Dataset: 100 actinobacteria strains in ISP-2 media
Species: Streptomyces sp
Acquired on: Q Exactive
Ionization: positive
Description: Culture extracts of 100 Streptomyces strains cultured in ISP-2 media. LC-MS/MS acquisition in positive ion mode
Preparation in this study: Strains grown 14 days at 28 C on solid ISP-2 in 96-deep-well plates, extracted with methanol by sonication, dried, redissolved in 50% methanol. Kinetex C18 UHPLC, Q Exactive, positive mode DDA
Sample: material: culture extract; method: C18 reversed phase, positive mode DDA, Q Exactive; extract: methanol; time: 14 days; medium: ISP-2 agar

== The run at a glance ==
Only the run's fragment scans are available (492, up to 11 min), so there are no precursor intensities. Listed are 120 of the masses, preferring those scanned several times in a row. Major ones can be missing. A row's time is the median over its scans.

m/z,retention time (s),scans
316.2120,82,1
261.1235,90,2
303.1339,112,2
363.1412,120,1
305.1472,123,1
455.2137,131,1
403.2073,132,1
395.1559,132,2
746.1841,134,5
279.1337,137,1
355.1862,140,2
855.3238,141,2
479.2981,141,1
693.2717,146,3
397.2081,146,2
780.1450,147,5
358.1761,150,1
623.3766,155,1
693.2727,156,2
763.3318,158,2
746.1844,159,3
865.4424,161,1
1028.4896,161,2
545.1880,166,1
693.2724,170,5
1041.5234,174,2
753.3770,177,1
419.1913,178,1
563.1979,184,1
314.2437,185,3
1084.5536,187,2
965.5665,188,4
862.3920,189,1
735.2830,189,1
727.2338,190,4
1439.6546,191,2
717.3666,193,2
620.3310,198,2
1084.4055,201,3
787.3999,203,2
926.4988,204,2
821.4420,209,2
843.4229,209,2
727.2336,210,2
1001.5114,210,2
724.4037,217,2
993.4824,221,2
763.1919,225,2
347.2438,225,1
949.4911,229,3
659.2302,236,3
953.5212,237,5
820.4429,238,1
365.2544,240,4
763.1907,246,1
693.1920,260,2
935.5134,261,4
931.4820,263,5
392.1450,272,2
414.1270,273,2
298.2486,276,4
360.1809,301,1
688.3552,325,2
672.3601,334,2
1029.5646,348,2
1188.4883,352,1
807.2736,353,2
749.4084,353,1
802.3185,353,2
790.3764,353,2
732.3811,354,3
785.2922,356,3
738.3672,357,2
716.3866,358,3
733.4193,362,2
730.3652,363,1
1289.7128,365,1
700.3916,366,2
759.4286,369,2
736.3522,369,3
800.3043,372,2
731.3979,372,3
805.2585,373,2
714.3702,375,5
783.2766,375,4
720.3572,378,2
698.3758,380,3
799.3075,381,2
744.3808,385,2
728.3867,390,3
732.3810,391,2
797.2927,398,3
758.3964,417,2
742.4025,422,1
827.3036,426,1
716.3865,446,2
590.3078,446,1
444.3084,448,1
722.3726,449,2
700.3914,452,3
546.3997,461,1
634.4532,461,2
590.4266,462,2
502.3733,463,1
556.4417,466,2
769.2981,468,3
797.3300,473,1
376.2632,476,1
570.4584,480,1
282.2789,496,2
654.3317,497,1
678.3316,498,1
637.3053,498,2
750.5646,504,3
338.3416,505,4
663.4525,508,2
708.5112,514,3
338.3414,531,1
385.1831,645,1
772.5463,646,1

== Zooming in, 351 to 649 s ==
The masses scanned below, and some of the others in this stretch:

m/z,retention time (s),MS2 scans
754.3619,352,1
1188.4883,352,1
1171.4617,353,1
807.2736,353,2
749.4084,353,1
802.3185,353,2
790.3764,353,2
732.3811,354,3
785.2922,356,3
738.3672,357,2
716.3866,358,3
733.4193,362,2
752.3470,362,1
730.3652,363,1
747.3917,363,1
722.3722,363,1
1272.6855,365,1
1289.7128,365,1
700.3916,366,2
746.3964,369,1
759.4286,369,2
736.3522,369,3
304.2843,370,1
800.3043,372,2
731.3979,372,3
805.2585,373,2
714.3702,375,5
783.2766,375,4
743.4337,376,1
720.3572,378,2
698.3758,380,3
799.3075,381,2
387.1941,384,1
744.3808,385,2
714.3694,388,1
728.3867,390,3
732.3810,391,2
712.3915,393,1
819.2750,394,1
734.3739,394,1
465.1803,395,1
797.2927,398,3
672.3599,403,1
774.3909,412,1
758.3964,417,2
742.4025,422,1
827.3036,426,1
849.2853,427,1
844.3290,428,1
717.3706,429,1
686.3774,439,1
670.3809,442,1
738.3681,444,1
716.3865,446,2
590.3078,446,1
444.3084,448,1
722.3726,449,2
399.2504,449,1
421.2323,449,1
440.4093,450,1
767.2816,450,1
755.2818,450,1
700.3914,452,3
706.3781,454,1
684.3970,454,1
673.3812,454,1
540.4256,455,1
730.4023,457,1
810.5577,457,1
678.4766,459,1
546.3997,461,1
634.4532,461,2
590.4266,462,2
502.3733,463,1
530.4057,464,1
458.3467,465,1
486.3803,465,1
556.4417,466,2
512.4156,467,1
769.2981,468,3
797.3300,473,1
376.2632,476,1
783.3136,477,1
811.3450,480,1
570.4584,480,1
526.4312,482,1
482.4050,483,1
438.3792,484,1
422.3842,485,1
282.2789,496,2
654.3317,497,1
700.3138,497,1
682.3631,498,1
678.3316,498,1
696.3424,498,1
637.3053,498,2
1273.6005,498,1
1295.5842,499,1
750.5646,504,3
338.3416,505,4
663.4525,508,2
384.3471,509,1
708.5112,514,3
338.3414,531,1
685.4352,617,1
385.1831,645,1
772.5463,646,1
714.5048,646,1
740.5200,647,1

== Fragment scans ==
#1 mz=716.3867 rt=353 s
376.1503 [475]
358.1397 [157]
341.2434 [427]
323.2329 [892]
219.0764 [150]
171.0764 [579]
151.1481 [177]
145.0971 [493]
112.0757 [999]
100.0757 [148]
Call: Tentatively Nocobactin NA 10152A, CCCCCCCC(OC(=O)C(CCCCN(O)C(C)=O)NC(=O)c1nc(-c2ccccc2O)oc1C)C(C)C(=O)NC1CCCCN(O)C1=O or a related isomer (C36H53N5O10, [M+H]+). Confidence 0.50. Likely class: Carboxylic acids and derivatives.
Fragment ions: m/z 100.0757 C5H10NO+ | m/z 112.0757 C6H10NO+ | m/z 145.0971 C6H13N2O2+ | m/z 151.1481 C11H19+ | m/z 171.0764 C7H11N2O3+ | m/z 219.0764 C11H11N2O3+ | m/z 323.2329 C18H31N2O3+ | m/z 341.2434 C18H33N2O4+ | m/z 358.1397 C18H20N3O5+ | m/z 376.1503 C18H22N3O6+

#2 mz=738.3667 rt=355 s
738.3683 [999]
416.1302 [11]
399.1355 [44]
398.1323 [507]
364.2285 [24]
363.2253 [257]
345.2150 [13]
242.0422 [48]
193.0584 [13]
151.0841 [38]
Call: Elutes with scan 1, and the two masses fit one molecule, C36H53N5O10, as [M+H]+ there and [M+Na]+ here. So this ion is probably C36H53N5NaO10+.
Fragment ions: m/z 151.0841 C6H12N2NaO+ | m/z 242.0422 C11H9NNaO4+ | m/z 738.3683 C36H53N5NaO10+ (precursor)

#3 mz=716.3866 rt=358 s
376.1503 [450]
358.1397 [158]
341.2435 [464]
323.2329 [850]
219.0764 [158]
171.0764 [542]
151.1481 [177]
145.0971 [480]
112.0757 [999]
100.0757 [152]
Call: Tentatively Nocobactin NA 10152A, CCCCCCCC(OC(=O)C(CCCCN(O)C(C)=O)NC(=O)c1nc(-c2ccccc2O)oc1C)C(C)C(=O)NC1CCCCN(O)C1=O or a related isomer (C36H53N5O10, [M+H]+). Confidence 0.50. Likely class: Carboxylic acids and derivatives.
Fragment ions: m/z 100.0757 C5H10NO+ | m/z 112.0757 C6H10NO+ | m/z 145.0971 C6H13N2O2+ | m/z 151.1481 C11H19+ | m/z 171.0764 C7H11N2O3+ | m/z 219.0764 C11H11N2O3+ | m/z 323.2329 C18H31N2O3+ | m/z 341.2435 C18H33N2O4+ | m/z 358.1397 C18H20N3O5+ | m/z 376.1503 C18H22N3O6+

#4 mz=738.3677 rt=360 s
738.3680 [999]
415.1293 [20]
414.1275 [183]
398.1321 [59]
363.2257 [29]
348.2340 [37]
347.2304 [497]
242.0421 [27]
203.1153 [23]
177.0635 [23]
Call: Elutes with scan 1, and together they fit one molecule, C36H53N5O10, as [M+H]+ there and [M+Na]+ here. The ion is then C36H53N5NaO10+.
Fragment ions: m/z 177.0635 C7H10N2NaO2+ | m/z 203.1153 C10H16N2NaO+ | m/z 738.3680 C36H53N5NaO10+ (precursor)

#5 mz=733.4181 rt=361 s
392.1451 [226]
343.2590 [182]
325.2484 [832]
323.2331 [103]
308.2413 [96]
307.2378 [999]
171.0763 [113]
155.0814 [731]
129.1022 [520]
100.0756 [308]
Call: Low-mass fragments fit 171.0763 C7H11N2O3+.

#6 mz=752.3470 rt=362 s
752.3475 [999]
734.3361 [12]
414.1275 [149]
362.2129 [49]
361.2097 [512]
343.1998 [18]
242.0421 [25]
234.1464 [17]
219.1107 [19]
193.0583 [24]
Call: Tentative formulas, best first: C35H55NNaO15+, score 0.14.

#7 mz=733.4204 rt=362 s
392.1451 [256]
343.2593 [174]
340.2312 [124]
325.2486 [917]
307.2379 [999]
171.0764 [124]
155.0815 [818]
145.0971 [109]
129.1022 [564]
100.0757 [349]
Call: Low-mass fragments fit 171.0764 C7H11N2O3+, 145.0971 C6H13N2O2+.

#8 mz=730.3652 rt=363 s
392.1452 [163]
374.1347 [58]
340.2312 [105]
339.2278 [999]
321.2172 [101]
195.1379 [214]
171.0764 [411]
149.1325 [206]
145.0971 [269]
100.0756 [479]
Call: Low-mass fragments fit 171.0764 C7H11N2O3+, 149.1325 C11H17+, 145.0971 C6H13N2O2+.

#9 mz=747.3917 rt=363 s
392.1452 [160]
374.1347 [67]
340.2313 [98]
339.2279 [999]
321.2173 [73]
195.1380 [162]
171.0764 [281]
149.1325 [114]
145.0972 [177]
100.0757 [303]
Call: Low-mass fragments fit 171.0764 C7H11N2O3+, 149.1325 C11H17+, 145.0972 C6H13N2O2+. Tentative formulas, best first: C35H59N2O15+, score 0.13.

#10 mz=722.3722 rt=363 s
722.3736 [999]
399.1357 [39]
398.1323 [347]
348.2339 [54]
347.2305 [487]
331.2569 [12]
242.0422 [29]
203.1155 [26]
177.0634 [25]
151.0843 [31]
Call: Tentatively CCCCCCCC(OC(=O)C(CCCCNC=O)NC(=O)c1nc(-c2ccccc2O)oc1C)C(C)(C)C(=O)NC1CCCCN(O)C1=O or a related isomer (C36H53N5O9, [M+Na]+). Confidence 0.52. Likely class: Carboxylic acids and derivatives.
Ranked candidates for C36H53N5O9 [M+Na]+: CCCCCCCC(OC(=O)C(CCCCNC=O)NC(=O)c1nc(-c2ccccc2O)oc1C)C(C)(C)C(=O)NC1CCCCN(O)C1=O, p=0.23 | CCCCCCCCC(OC(=O)C(CCCCNC=O)NC(=O)c1nc(-c2ccccc2O)oc1C)C(C)C(=O)NC1CCCCN(O)C1=O (in silico), p=0.03 | none of these, p=0.74
Fragment ions: m/z 151.0843 C6H12N2NaO+ | m/z 177.0634 C7H10N2NaO2+ | m/z 203.1155 C10H16N2NaO+ | m/z 242.0422 C11H9NNaO4+ | m/z 722.3736 C36H53N5NaO9+ (precursor)

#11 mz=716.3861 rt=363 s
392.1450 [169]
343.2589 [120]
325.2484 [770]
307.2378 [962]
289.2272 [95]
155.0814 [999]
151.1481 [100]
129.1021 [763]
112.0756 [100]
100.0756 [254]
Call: Tentatively amamistatin B, CCCCCCCC(OC(=O)C(CCCCN(O)C=O)NC(=O)c1nc(-c2ccccc2O)oc1C)C(C)(C)C(=O)NC1CCCCN(O)C1=O or a related isomer (C36H53N5O10, [M+H]+). Confidence 0.51. Likely class: Carboxylic acids and derivatives.
Ranked candidates for C36H53N5O10 [M+H]+: amamistatin B, CCCCCCCC(OC(=O)C(CCCCN(O)C=O)NC(=O)c1nc(-c2ccccc2O)oc1C)C(C)(C)C(=O)NC1CCCCN(O)C1=O, p=0.29 | none of these, p=0.71
Fragment ions: m/z 100.0756 C5H10NO+ | m/z 112.0756 C6H10NO+ | m/z 129.1021 C6H13N2O+ | m/z 151.1481 C11H19+ | m/z 155.0814 C7H11N2O2+ | m/z 289.2272 C18H29N2O+ | m/z 307.2378 C18H31N2O2+ | m/z 325.2484 C18H33N2O3+ | m/z 343.2589 C18H35N2O4+

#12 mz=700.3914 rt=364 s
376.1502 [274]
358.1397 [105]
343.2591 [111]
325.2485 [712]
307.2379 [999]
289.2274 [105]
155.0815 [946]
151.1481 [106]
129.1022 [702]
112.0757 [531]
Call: Comes out with scan 10, and together they fit one molecule, C36H53N5O9, as [M+Na]+ there and [M+H]+ here. So this ion is probably C36H54N5O9+.
Fragment ions: m/z 112.0757 C6H10NO+ | m/z 129.1022 C6H13N2O+ | m/z 151.1481 C11H19+ | m/z 155.0815 C7H11N2O2+ | m/z 289.2274 C18H29N2O+ | m/z 307.2379 C18H31N2O2+ | m/z 325.2485 C18H33N2O3+ | m/z 343.2591 C18H35N2O4+ | m/z 358.1397 C18H20N3O5+ | m/z 376.1502 C18H22N3O6+

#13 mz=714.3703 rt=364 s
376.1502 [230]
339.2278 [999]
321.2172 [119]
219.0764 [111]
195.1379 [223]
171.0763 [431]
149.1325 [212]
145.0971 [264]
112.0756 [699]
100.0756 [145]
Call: Tentative composition C36H52N5O10+. A better scan would help confirm this. Confidence 0.81.
Fragment ions: m/z 100.0756 C5H10NO+ | m/z 112.0756 C6H10NO+ | m/z 145.0971 C6H13N2O2+ | m/z 149.1325 C11H17+ | m/z 171.0763 C7H11N2O3+ | m/z 195.1379 C12H19O2+ | m/z 219.0764 C11H11N2O3+ | m/z 321.2172 C18H29N2O3+ | m/z 339.2278 C18H31N2O4+ | m/z 376.1502 C18H22N3O6+

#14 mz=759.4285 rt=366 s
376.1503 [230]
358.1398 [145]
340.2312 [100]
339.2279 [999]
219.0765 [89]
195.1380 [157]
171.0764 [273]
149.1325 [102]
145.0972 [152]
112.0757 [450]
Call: Low-mass fragments fit 171.0764 C7H11N2O3+, 149.1325 C11H17+, 145.0972 C6H13N2O2+. Tentative formulas, best first: C37H63N2O14+, score 0.13.

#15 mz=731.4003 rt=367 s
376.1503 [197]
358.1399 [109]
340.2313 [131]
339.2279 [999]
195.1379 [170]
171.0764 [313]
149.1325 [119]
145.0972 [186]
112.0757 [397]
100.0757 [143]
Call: Low-mass fragments fit 171.0764 C7H11N2O3+, 149.1325 C11H17+, 145.0972 C6H13N2O2+.

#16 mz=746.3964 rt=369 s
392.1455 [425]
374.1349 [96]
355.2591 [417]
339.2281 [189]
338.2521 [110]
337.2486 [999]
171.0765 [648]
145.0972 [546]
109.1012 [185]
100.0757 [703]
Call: Tentative composition C37H56N5O11+. Confidence 0.88. Likely class: Carboxylic acids and derivatives.
Fragment ions: m/z 100.0757 C5H10NO+ | m/z 109.1012 C8H13+ | m/z 145.0972 C6H13N2O2+ | m/z 171.0765 C7H11N2O3+ | m/z 337.2486 C19H33N2O3+ | m/z 339.2281 C18H31N2O4+ | m/z 355.2591 C19H35N2O4+ | m/z 374.1349 C18H20N3O6+

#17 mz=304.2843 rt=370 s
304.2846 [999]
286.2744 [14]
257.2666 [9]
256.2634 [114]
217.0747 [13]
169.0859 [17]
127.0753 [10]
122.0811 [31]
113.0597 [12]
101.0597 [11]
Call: Tentatively N,N-bis(2-hydroxyethyl)tridecan-1-amine oxide, CCCCCCCCCCCCC[N+]([O-])(CCO)CCO or a related isomer (C17H37NO3, [M+H]+). Confidence 0.64. Likely class: Organonitrogen compounds.
Fragment ions: m/z 101.0597 C5H9O2+ | m/z 113.0597 C6H9O2+ | m/z 122.0811 C4H12NO3+ loss of C13H26 | m/z 127.0753 C7H11O2+ | m/z 256.2634 C16H34NO+ loss of CH4O2 | m/z 286.2744 C17H36NO2+ loss of H2O | m/z 304.2846 C17H38NO3+ (precursor)

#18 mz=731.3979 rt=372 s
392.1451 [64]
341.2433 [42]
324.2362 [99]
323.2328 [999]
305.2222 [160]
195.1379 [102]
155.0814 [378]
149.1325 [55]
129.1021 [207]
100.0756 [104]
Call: Tentative composition C36H55N6O10+. This ion alone may not settle the call. Confidence 0.69.
Fragment ions: m/z 100.0756 C5H10NO+ | m/z 129.1021 C6H13N2O+ | m/z 149.1325 C11H17+ | m/z 155.0814 C7H11N2O2+ | m/z 195.1379 C12H19O2+ | m/z 305.2222 C18H29N2O2+ | m/z 323.2328 C18H31N2O3+

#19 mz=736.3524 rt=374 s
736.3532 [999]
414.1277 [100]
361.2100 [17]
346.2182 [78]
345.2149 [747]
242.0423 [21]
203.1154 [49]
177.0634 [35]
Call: Likely formula C36H51N5O10 ([M+Na]+, ion C36H51N5NaO10+). Confidence 0.79. Likely class: Carboxylic acids and derivatives. This ion alone may not settle the call.
Fragment ions: m/z 177.0634 C7H10N2NaO2+ | m/z 203.1154 C10H16N2NaO+ | m/z 736.3532 C36H51N5NaO10+ (precursor)

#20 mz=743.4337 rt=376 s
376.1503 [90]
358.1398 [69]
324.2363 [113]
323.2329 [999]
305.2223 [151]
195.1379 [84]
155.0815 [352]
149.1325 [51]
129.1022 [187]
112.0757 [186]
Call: Low-mass fragments fit 149.1325 C11H17+. Tentative formulas, best first: C37H63N2O13+, score 0.12.

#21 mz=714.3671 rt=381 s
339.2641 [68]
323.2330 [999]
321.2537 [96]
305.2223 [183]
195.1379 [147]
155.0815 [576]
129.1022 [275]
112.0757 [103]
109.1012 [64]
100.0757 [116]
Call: Likely formula C36H51N5O10 ([M+H]+, ion C36H52N5O10+). Confidence 0.85. Likely class: Carboxylic acids and derivatives.
Fragment ions: m/z 100.0757 C5H10NO+ | m/z 109.1012 C8H13+ | m/z 112.0757 C6H10NO+ | m/z 129.1022 C6H13N2O+ | m/z 155.0815 C7H11N2O2+ | m/z 195.1379 C12H19O2+ | m/z 305.2223 C18H29N2O2+ | m/z 321.2537 C19H33N2O2+ | m/z 323.2330 C18H31N2O3+ | m/z 339.2641 C19H35N2O3+

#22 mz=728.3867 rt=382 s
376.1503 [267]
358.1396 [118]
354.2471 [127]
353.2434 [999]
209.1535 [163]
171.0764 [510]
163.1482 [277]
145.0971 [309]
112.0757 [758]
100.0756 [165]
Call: Tentative composition C37H54N5O10+. Confidence 0.76. Likely class: Carboxylic acids and derivatives. A better scan would help confirm this.
Fragment ions: m/z 100.0756 C5H10NO+ | m/z 112.0757 C6H10NO+ | m/z 145.0971 C6H13N2O2+ | m/z 163.1482 C12H19+ | m/z 171.0764 C7H11N2O3+ | m/z 209.1535 C13H21O2+ | m/z 353.2434 C19H33N2O4+ | m/z 358.1396 C18H20N3O5+ | m/z 376.1503 C18H22N3O6+

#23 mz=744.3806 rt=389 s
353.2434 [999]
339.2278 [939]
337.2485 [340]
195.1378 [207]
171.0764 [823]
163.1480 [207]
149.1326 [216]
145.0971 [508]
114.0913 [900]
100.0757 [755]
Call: Low-mass fragments fit 171.0764 C7H11N2O3+, 163.1480 C12H19+, 149.1326 C11H17+, 145.0971 C6H13N2O2+.

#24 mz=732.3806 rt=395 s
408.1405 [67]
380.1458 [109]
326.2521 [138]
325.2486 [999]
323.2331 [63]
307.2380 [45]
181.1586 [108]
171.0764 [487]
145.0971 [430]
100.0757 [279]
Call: Tentatively CCCCCCCC(OC(=O)C(CCCCN(O)C=O)NC(=O)c1nc(-c2cc(O)ccc2O)oc1C)C(C)(C)C(=O)NC1CCCCN(O)C1=O or a related isomer (C36H53N5O11, [M+H]+). Confidence 0.50.
Fragment ions: m/z 100.0757 C5H10NO+ | m/z 145.0971 C6H13N2O2+ | m/z 171.0764 C7H11N2O3+ | m/z 181.1586 C12H21O+ | m/z 307.2380 C18H31N2O2+ | m/z 323.2331 C18H31N2O3+ | m/z 325.2486 C18H33N2O3+ | m/z 380.1458 C17H22N3O7+ | m/z 408.1405 C18H22N3O8+

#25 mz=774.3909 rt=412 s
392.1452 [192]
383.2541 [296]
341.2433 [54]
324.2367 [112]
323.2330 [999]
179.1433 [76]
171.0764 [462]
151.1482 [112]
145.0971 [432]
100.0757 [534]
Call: Tentative composition C38H56N5O12+. Confidence 0.82.
Fragment ions: m/z 100.0757 C5H10NO+ | m/z 145.0971 C6H13N2O2+ | m/z 151.1482 C11H19+ | m/z 171.0764 C7H11N2O3+ | m/z 179.1433 C12H19O+ | m/z 323.2330 C18H31N2O3+ | m/z 341.2433 C18H33N2O4+ | m/z 383.2541 C20H35N2O5+

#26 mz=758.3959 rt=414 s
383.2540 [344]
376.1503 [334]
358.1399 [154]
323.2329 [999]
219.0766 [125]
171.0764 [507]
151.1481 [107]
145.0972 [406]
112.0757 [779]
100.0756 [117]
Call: Low-mass fragments fit 171.0764 C7H11N2O3+, 151.1481 C11H19+, 145.0972 C6H13N2O2+.

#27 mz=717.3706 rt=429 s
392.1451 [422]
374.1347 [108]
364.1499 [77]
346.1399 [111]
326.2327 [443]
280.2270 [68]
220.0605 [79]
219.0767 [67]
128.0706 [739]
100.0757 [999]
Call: Not annotated.

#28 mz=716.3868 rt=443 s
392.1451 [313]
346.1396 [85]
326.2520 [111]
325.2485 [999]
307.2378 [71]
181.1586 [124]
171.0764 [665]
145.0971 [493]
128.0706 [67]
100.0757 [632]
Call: Likely formula C36H53N5O10 ([M+H]+, ion C36H54N5O10+). Confidence 0.98. Likely class: Carboxylic acids and derivatives.
Fragment ions: m/z 100.0757 C5H10NO+ | m/z 128.0706 C6H10NO2+ | m/z 145.0971 C6H13N2O2+ | m/z 171.0764 C7H11N2O3+ | m/z 181.1586 C12H21O+ | m/z 307.2378 C18H31N2O2+ | m/z 325.2485 C18H33N2O3+ | m/z 346.1396 C17H20N3O5+

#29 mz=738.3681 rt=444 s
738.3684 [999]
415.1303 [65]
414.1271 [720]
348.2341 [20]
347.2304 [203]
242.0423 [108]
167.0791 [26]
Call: Appears at about the same time as scan 28, and the two masses fit one molecule, C36H53N5O10, as [M+H]+ there and [M+Na]+ here. The ion is then C36H53N5NaO10+.
Fragment ions: m/z 242.0423 C11H9NNaO4+ | m/z 738.3684 C36H53N5NaO10+ (precursor)

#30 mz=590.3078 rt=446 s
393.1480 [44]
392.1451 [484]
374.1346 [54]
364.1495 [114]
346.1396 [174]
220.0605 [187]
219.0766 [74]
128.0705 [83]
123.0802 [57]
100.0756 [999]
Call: Tentative formulas, best first: C30H44N3O9+, score 0.09.

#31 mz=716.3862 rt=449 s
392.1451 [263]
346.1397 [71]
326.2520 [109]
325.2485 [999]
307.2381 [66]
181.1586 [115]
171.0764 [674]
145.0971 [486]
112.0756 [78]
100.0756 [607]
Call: Likely formula C36H53N5O10 ([M+H]+, ion C36H54N5O10+). Confidence 0.98. Likely class: Carboxylic acids and derivatives.
Fragment ions: m/z 100.0756 C5H10NO+ | m/z 112.0756 C6H10NO+ | m/z 145.0971 C6H13N2O2+ | m/z 171.0764 C7H11N2O3+ | m/z 181.1586 C12H21O+ | m/z 307.2381 C18H31N2O2+ | m/z 325.2485 C18H33N2O3+ | m/z 346.1397 C17H20N3O5+

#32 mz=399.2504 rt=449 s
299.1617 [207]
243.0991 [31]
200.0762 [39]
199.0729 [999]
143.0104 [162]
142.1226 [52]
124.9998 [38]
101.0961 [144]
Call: Tri(butoxyethyl)phosphate, C18H39O7P, [M+H]+, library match (level 2). SMILES CCCCOCCOP(=O)(OCCOCCCC)OCCOCCCC.
Fragment ions: m/z 124.9998 C2H6O4P+ | m/z 143.0104 C2H8O5P+ | m/z 199.0729 C6H16O5P+ | m/z 243.0991 C8H20O6P+ loss of C10H20O | m/z 299.1617 C12H28O6P+ from *OP(=O)(OCCOCCCC)OCCOCCCC

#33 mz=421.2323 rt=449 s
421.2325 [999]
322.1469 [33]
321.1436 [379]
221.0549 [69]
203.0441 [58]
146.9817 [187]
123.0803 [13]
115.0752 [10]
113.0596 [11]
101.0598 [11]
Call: Comes out with scan 32, and together they fit one molecule, C18H39O7P, as [M+H]+ there and [M+Na]+ here. The ion is then C18H39NaO7P+.
Ranked candidates for C18H39O7P [M+Na]+: Tri(butoxyethyl)phosphate, CCCCOCCOP(=O)(OCCOCCCC)OCCOCCCC, p=0.17 | none of these, p=0.83
Fragment ions: m/z 146.9817 C2H5NaO4P+ | m/z 203.0441 C6H13NaO4P+ | m/z 221.0549 C6H15NaO5P+ | m/z 321.1436 C12H27NaO6P+ loss of C6H12O | m/z 421.2325 C18H39NaO7P+ (precursor)

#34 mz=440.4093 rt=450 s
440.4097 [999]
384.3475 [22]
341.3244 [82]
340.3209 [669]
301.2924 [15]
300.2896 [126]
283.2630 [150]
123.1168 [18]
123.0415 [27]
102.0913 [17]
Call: Likely formula C27H53NO3 ([M+H]+, ion C27H54NO3+). Confidence 0.96. Likely class: Fatty Acyls.
Ranked candidates for C27H53NO3 [M+H]+: CCCCCCCCCCCCCCCC(=O)OCCN1C(C)(C)CC(O)CC1(C)C (in silico), p=0.21 | none of these, p=0.79
Fragment ions: m/z 283.2630 C18H35O2+ loss of C9H19NO | m/z 300.2896 C18H38NO2+ loss of C9H16O | m/z 340.3209 C21H42NO2+ loss of C6H12O | m/z 440.4097 C27H54NO3+ (precursor)

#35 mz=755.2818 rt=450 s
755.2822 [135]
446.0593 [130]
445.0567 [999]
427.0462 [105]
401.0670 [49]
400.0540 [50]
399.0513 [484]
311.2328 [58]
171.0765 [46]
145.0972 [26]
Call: Tentative formulas, best first: C29H47N4O19+, score 0.10.

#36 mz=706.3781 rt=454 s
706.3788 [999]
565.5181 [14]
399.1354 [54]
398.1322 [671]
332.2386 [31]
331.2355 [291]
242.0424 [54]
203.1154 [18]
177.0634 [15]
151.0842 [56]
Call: Likely formula C36H53N5O8 ([M+Na]+, ion C36H53N5NaO8+). Confidence 0.96. Likely class: Carboxylic acids and derivatives.
Ranked candidates for C36H53N5O8 [M+Na]+: CCCCCCCC(OC(=O)C(CCCCNC=O)NC(=O)c1nc(-c2ccccc2O)oc1C)C(C)(C)C(=O)NC1CCCCNC1=O (in silico), p=0.06 | CCCCCCCC(OC(=O)C(CCCCN(O)C=O)NC(=O)c1nc(-c2ccccc2)oc1C)C(C)(C)C(=O)NC1CCCCNC1=O, p=0.05 | none of these, p=0.89
Fragment ions: m/z 151.0842 C6H12N2NaO+ | m/z 706.3788 C36H53N5NaO8+ (precursor)

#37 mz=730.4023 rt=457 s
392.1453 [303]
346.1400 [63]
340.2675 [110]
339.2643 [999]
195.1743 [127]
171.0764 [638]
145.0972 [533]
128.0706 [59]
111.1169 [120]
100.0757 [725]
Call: Tentatively Nocardimicin A, CCCCCCCCCC(OC(=O)C(CCCCN(O)C(C)=O)NC(=O)c1coc(-c2ccccc2O)n1)C(C)C(=O)NC1CCCCN(O)C1=O or a related isomer (C37H55N5O10, [M+H]+). Confidence 0.52. Likely class: Carboxylic acids and derivatives.
Ranked candidates for C37H55N5O10 [M+H]+: Nocardimicin A, CCCCCCCCCC(OC(=O)C(CCCCN(O)C(C)=O)NC(=O)c1coc(-c2ccccc2O)n1)C(C)C(=O)NC1CCCCN(O)C1=O, p=0.30 | none of these, p=0.70
Fragment ions: m/z 100.0757 C5H10NO+ | m/z 111.1169 C8H15+ | m/z 128.0706 C6H10NO2+ | m/z 145.0972 C6H13N2O2+ | m/z 171.0764 C7H11N2O3+ | m/z 195.1743 C13H23O+ | m/z 339.2643 C19H35N2O3+ | m/z 346.1400 C17H20N3O5+

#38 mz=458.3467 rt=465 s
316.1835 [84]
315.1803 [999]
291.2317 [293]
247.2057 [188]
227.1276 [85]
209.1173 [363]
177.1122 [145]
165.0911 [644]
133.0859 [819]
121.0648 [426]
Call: Likely formula C25H44O6 ([M+NH4]+, ion C25H48NO6+). Confidence 0.98. Likely class: Benzene and substituted derivatives.
Ranked candidates for C25H44O6 [M+NH4]+: CCCCCCC(C)(C)c1ccc(OCCOCCOCCOCCOCCO)cc1, p=0.43 | CCCCCCCCCc1ccc(OCCOCCOCCOCCOCCO)cc1, p=0.11 | CCCCCC(C)(CC)c1ccc(OCCOCCOCCOCCOCCO)cc1, p=0.04 | CCC(C)CCC(CC)c1ccc(OCCOCCOCCOCCOCCO)cc1, p=0.04 | none of these, p=0.38
Fragment ions: m/z 121.0648 C8H9O+ | m/z 165.0911 C10H13O2+ | m/z 209.1173 C12H17O3+ | m/z 227.1276 C12H19O4+ | m/z 247.2057 C17H27O+ | m/z 315.1803 C16H27O6+ loss of C9H21N

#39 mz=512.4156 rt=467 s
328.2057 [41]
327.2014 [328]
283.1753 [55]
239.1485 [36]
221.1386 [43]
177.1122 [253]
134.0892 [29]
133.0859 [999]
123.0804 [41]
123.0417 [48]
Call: Likely formula C26H54O8 ([M+NH4]+, ion C26H58NO8+). Confidence 0.96. Likely class: Organooxygen compounds.
Ranked candidates for C26H54O8 [M+NH4]+: Dodecylheptaglycol, CCCCCCCCCCCCOCCOCCOCCOCCOCCOCCOCCO, p=0.38 | CCCCCCCCCCC(C)OCCOCCOCCOCCOCCOCCOCCO (in silico), p=0.04 | CCCCCCCC(CCCC)OCCOCCOCCOCCOCCOCCOCCO, p=0.04 | none of these, p=0.54
Fragment ions: m/z 123.0804 C8H11O+ | m/z 133.0859 C6H13O3+ | m/z 177.1122 C8H17O4+ | m/z 221.1386 C10H21O5+ | m/z 283.1753 C12H27O7+ | m/z 327.2014 C14H31O8+ loss of C12H27N

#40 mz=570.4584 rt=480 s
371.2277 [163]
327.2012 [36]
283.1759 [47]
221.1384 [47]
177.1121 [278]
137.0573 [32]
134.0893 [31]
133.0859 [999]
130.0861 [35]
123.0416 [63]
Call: Likely formula C29H60O9 ([M+NH4]+, ion C29H64NO9+). Confidence 0.91. Likely class: Organooxygen compounds.
Ranked candidates for C29H60O9 [M+NH4]+: CCCCCCCCCCCC(C)OCCOCCOCCOCCOCCOCCOCCOCCO, p=0.27 | CCCCCCCCCCCCCOCCOCCOCCOCCOCCOCCOCCOCCO, p=0.18 | none of these, p=0.55
Fragment ions: m/z 133.0859 C6H13O3+ | m/z 177.1121 C8H17O4+ | m/z 221.1384 C10H21O5+ | m/z 283.1759 C12H27O7+ | m/z 371.2277 C16H35O9+ loss of C13H29N

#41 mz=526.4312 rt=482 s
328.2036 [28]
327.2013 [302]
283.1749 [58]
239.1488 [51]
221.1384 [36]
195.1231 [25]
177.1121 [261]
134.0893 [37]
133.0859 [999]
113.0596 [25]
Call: Likely formula C27H56O8 ([M+NH4]+, ion C27H60NO8+). Confidence 0.98. Likely class: Organooxygen compounds.
Ranked candidates for C27H56O8 [M+NH4]+: CCCCCCCCCCCCCOCCOCCOCCOCCOCCOCCOCCO, p=0.17 | CCCCCCCCCCCC(C)OCCOCCOCCOCCOCCOCCOCCO (in silico), p=0.09 | none of these, p=0.74
Fragment ions: m/z 239.1488 C10H23O6+ | m/z 283.1749 C12H27O7+ | m/z 327.2013 C14H31O8+ loss of C13H29N

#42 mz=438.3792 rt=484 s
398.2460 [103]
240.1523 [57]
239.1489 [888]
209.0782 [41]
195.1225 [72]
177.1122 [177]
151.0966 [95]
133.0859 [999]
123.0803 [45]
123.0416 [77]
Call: Likely formula C23H48O6 ([M+NH4]+, ion C23H52NO6+). Confidence 0.91. Likely class: Organooxygen compounds.
Ranked candidates for C23H48O6 [M+NH4]+: 2-[2-[2-[2-(2-tridecoxyethoxy)ethoxy]ethoxy]ethoxy]ethanol, CCCCCCCCCCCCCOCCOCCOCCOCCOCCO, p=0.13 | CCCCCCCCCCCC(C)OCCOCCOCCOCCOCCO (in silico), p=0.12 | none of these, p=0.75
Fragment ions: m/z 123.0803 C8H11O+ | m/z 151.0966 C6H15O4+ | m/z 195.1225 C8H19O5+ | m/z 239.1489 C10H23O6+ loss of C13H29N

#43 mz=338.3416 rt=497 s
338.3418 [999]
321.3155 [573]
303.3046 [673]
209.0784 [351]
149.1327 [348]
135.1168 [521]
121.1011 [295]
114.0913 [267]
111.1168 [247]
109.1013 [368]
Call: Tentative: FA 22:1 amide (C22H43NO, [M+H]+). Compound class: fatty acid amide.
Fragment ions: m/z 109.1013 C8H13+ | m/z 111.1168 C8H15+ | m/z 114.0913 C6H12NO+ | m/z 121.1011 C9H13+ | m/z 135.1168 C10H15+ | m/z 149.1327 C11H17+ | m/z 303.3046 C22H39+ loss of H2O + NH3 | m/z 321.3155 C22H41O+ loss of NH3 | m/z 338.3418 C22H44NO+ (precursor)

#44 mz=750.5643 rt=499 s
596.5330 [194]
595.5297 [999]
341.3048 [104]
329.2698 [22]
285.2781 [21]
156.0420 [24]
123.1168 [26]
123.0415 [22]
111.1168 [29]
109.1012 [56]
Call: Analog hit: PC 30:0 | [M+H]+ | delta +44.0262 | +C2H4O. Formula C40H80NO9P, [M+H]+. The scaffold is a hypothesis.
Fragment ions: m/z 109.1012 C8H13+ | m/z 111.1168 C8H15+ | m/z 123.1168 C9H15+ | m/z 156.0420 C3H11NO4P+ | m/z 595.5297 C37H71O5+ loss of C3H10NO4P

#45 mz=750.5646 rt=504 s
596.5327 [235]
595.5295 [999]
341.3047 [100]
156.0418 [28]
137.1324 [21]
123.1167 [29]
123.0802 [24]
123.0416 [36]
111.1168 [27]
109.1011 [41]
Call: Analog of PC 30:0; mass difference +44.0262, +C2H4O. That gives C40H80NO9P ([M+H]+). The formula is firmer than the structure.
Fragment ions: m/z 109.1011 C8H13+ | m/z 111.1168 C8H15+ | m/z 123.1167 C9H15+ | m/z 137.1324 C10H17+ | m/z 156.0418 C3H11NO4P+ | m/z 595.5295 C37H71O5+ loss of C3H10NO4P

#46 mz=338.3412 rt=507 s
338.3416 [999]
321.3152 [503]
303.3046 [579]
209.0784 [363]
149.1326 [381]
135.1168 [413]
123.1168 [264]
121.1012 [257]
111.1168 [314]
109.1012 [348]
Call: C22H43NO, [M+H]+: FA 22:1 amide or an isomer (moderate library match). The chain is known only by its carbons and double bonds.
Fragment ions: m/z 109.1012 C8H13+ | m/z 111.1168 C8H15+ | m/z 121.1012 C9H13+ | m/z 123.1168 C9H15+ | m/z 135.1168 C10H15+ | m/z 149.1326 C11H17+ | m/z 303.3046 C22H39+ loss of H2O + NH3 | m/z 321.3152 C22H41O+ loss of NH3 | m/z 338.3416 C22H44NO+ (precursor)

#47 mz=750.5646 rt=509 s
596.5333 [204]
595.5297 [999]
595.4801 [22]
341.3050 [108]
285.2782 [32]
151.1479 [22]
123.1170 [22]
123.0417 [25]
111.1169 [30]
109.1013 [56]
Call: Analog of PC 30:0; mass difference +44.0262, +C2H4O. So [M+H]+ of C40H80NO9P. The scaffold is a hypothesis.
Fragment ions: m/z 109.1013 C8H13+ | m/z 111.1169 C8H15+ | m/z 123.1170 C9H15+ | m/z 151.1479 C11H19+ | m/z 595.5297 C37H71O5+ loss of C3H10NO4P

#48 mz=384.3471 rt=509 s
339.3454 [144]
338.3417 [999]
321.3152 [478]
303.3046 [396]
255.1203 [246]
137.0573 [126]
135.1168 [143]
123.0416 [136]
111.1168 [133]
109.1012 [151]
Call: Likely formula C23H45NO3 ([M+H]+, ion C23H46NO3+). Confidence 0.98.
Fragment ions: m/z 109.1012 C8H13+ | m/z 111.1168 C8H15+ | m/z 135.1168 C10H15+ | m/z 303.3046 C22H39+ | m/z 321.3152 C22H41O+ loss of CH5NO2 | m/z 338.3417 C22H44NO+ loss of CH2O2

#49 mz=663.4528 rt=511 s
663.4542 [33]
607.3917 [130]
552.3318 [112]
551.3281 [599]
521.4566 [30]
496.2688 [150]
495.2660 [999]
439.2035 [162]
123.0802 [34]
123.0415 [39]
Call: [M+H]+, C42H63O4P, CC(C)(C)c1ccc(OP(=O)(Oc2ccc(C(C)(C)C)cc2C(C)(C)C)Oc2ccc(C(C)(C)C)cc2C(C)(C)C)c(C(C)(C)C)c1, Tris(2,4-di-tert-butylphenyl)phosphate [level 2]. (Organic phosphoric acids and derivatives).
Fragment ions: m/z 439.2035 C26H32O4P+ | m/z 495.2660 C30H40O4P+ loss of C12H24 | m/z 551.3281 C34H48O4P+ loss of C8H16 | m/z 607.3917 C38H56O4P+ loss of C4H8 | m/z 663.4542 C42H64O4P+ (precursor)

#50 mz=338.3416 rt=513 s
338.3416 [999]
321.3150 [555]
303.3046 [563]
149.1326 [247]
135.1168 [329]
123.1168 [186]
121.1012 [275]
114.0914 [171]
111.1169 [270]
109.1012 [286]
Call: [M+H]+ of C22H43NO. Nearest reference: FA 22:1 amide; the fit is partial.
Fragment ions: m/z 109.1012 C8H13+ | m/z 111.1169 C8H15+ | m/z 114.0914 C6H12NO+ | m/z 121.1012 C9H13+ | m/z 123.1168 C9H15+ | m/z 135.1168 C10H15+ | m/z 149.1326 C11H17+ | m/z 303.3046 C22H39+ loss of H2O + NH3 | m/z 321.3150 C22H41O+ loss of NH3 | m/z 338.3416 C22H44NO+ (precursor)

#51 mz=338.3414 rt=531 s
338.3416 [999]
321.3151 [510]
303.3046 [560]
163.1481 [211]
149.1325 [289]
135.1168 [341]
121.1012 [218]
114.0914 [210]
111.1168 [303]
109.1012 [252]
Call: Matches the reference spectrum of FA 22:1 amide: C22H43NO, ion [M+H]+.
Fragment ions: m/z 109.1012 C8H13+ | m/z 111.1168 C8H15+ | m/z 114.0914 C6H12NO+ | m/z 121.1012 C9H13+ | m/z 135.1168 C10H15+ | m/z 149.1325 C11H17+ | m/z 163.1481 C12H19+ | m/z 303.3046 C22H39+ loss of H2O + NH3 | m/z 321.3151 C22H41O+ loss of NH3 | m/z 338.3416 C22H44NO+ (precursor)

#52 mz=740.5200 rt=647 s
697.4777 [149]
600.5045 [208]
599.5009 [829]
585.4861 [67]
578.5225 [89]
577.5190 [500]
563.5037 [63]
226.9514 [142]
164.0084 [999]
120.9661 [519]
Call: Likely formula C39H76NO8P ([M+Na]+, ion C39H76NNaO8P+). Confidence 0.90.
Fragment ions: m/z 164.0084 C2H8NNaO4P+ | m/z 599.5009 C37H68NaO4+ loss of C2H8NO4P | m/z 697.4777 C37H71NaO8P+ loss of C2H5N

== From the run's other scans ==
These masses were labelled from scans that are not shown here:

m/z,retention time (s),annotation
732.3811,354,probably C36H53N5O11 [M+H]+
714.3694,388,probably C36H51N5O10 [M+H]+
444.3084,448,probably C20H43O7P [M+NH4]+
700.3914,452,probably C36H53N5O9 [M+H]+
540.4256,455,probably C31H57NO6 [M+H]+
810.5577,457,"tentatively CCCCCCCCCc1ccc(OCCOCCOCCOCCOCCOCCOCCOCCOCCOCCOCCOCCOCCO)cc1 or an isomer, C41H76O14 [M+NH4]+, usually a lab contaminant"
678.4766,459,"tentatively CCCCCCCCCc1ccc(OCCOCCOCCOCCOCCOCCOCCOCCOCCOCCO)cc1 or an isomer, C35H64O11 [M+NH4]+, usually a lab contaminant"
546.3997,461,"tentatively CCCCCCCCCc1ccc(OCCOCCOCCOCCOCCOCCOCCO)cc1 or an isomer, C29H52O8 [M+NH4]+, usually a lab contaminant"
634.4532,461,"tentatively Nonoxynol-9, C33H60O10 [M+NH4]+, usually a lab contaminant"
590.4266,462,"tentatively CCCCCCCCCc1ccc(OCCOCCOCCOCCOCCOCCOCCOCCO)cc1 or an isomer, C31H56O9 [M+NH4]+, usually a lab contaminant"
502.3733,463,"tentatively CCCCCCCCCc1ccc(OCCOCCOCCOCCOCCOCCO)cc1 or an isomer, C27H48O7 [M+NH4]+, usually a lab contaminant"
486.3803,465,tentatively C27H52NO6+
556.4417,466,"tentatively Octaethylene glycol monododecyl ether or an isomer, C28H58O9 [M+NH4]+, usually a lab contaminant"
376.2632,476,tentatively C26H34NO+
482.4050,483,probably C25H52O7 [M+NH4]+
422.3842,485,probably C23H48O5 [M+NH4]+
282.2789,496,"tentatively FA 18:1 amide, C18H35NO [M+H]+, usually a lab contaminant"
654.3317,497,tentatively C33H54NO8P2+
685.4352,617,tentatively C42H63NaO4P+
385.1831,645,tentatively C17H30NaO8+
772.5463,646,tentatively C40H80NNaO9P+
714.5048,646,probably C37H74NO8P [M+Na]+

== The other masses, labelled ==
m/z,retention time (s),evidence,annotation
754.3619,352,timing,probably [M+Na]+ of the molecule that gives 732.3811 (C36H53N5O11)
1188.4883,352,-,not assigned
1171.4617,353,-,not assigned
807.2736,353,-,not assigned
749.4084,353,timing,probably [M+NH4]+ of the molecule that gives 732.3811 (C36H53N5O11)
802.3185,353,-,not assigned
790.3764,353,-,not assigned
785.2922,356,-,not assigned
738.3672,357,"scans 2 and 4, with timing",probably [M+Na]+ of the molecule that gives 716.3866 (tentatively Nocobactin NA 10152A or an isomer)
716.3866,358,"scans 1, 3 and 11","tentatively Nocobactin NA 10152A or an isomer, C36H53N5O10 [M+H]+"
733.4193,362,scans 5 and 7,not assigned
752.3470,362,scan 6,not assigned
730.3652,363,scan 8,not assigned
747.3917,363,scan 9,not assigned
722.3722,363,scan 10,"tentatively CCCCCCCC(OC(=O)C(CCCCNC=O)NC(=O)c1nc(-c2ccccc2O)oc1C)C(C)(C)C(=O)NC1CCCCN(O)C1=O or an isomer, C36H53N5O9 [M+Na]+"
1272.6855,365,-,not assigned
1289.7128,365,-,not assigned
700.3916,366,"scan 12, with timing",probably [M+H]+ of the molecule that gives 722.3722 (C36H53N5O9)
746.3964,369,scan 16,tentatively C37H56N5O11+
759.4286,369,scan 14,not assigned
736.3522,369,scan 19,probably C36H51N5O10 [M+Na]+
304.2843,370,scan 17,"tentatively N,N-bis(2-hydroxyethyl)tridecan-1-amine oxide or an isomer, C17H37NO3 [M+H]+, usually a lab contaminant"
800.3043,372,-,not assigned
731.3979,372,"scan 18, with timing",probably [M+NH4]+ of the molecule that gives 714.3702 (C36H51N5O10)
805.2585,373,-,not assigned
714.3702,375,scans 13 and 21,probably C36H51N5O10 [M+H]+
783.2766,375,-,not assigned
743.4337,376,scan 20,not assigned
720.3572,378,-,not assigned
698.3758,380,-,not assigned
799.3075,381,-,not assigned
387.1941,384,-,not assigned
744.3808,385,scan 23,not assigned
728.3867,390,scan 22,tentatively C37H54N5O10+
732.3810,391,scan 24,"tentatively CCCCCCCC(OC(=O)C(CCCCN(O)C=O)NC(=O)c1nc(-c2cc(O)ccc2O)oc1C)C(C)(C)C(=O)NC1CCCCN(O)C1=O or an isomer, C36H53N5O11 [M+H]+"
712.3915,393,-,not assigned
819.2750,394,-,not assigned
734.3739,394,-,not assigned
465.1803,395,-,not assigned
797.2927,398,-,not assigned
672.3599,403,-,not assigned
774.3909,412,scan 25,tentatively C38H56N5O12+
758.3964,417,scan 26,not assigned
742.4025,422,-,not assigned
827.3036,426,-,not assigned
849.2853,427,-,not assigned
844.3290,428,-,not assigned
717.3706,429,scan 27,not assigned
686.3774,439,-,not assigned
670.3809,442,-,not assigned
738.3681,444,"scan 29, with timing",probably [M+Na]+ of the molecule that gives 716.3865 (C36H53N5O10)
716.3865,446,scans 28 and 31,probably C36H53N5O10 [M+H]+
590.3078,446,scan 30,not assigned
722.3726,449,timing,probably [M+Na]+ of the molecule that gives 700.3914 (C36H53N5O9)
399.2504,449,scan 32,"putatively Tri(butoxyethyl)phosphate, C18H39O7P [M+H]+, usually a lab contaminant"
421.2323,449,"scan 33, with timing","probably [M+Na]+ of the molecule that gives 399.2504 (putatively Tri(butoxyethyl)phosphate), usually a lab contaminant"
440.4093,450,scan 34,probably C27H53NO3 [M+H]+
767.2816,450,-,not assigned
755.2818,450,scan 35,not assigned
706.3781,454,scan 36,probably C36H53N5O8 [M+Na]+
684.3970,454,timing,probably [M+H]+ of the molecule that gives 706.3781 (C36H53N5O8)
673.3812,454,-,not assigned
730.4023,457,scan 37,"tentatively Nocardimicin A or an isomer, C37H55N5O10 [M+H]+"
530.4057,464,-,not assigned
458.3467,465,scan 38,"probably C25H44O6 [M+NH4]+, in a PEG-type series, so probably a contaminant"
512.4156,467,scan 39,probably C26H54O8 [M+NH4]+
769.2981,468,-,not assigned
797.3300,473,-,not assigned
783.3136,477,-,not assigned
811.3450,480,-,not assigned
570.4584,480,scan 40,probably C29H60O9 [M+NH4]+
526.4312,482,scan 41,probably C27H56O8 [M+NH4]+
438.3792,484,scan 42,probably C23H48O6 [M+NH4]+
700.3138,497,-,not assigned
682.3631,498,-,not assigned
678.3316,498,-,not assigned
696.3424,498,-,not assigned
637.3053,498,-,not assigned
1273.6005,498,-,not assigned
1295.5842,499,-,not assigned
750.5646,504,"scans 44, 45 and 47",probably C40H80NO9P [M+H]+
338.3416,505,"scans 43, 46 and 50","tentatively FA 22:1 amide or an isomer, C22H43NO [M+H]+, usually a lab contaminant"
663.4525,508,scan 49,"putatively Tris(2,4-di-tert-butylphenyl)phosphate, C42H63O4P [M+H]+, usually a lab contaminant"
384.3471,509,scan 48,probably C23H45NO3 [M+H]+
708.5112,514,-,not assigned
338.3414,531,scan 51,"putatively FA 22:1 amide, C22H43NO [M+H]+, usually a lab contaminant"
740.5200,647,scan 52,probably C39H76NO8P [M+Na]+

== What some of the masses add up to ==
- At 354 s, 3 masses probably come from one molecule, C36H53N5O11: 732.3811 [M+H]+, 754.3619 [M+Na]+ and 749.4084 [M+NH4]+.
- At 358 s, 2 masses probably come from one molecule, tentatively Nocobactin NA 10152A or an isomer (C36H53N5O10): 716.3866 [M+H]+ and 738.3672 [M+Na]+.
- At 363 s, 2 masses probably come from one molecule, tentatively CCCCCCCC(OC(=O)C(CCCCNC=O)NC(=O)c1nc(-c2ccccc2O)oc1C)C(C)(C)C(=O)NC1CCCCN(O)C1=O or an isomer (C36H53N5O9): 722.3722 [M+Na]+ and 700.3916 [M+H]+.
- At 375 s, 2 masses probably come from one molecule, C36H51N5O10: 714.3702 [M+H]+ and 731.3979 [M+NH4]+.
- At 446 s, 2 masses probably come from one molecule, C36H53N5O10: 716.3865 [M+H]+ and 738.3681 [M+Na]+.
- At 449 s, 2 masses probably come from one molecule, putatively Tri(butoxyethyl)phosphate (C18H39O7P), usually a lab contaminant: 399.2504 [M+H]+ and 421.2323 [M+Na]+.
- At 452 s, 2 masses probably come from one molecule, C36H53N5O9: 700.3914 [M+H]+ and 722.3726 [M+Na]+.
- At 454 s, 2 masses probably come from one molecule, C36H53N5O8: 706.3781 [M+Na]+ and 684.3970 [M+H]+.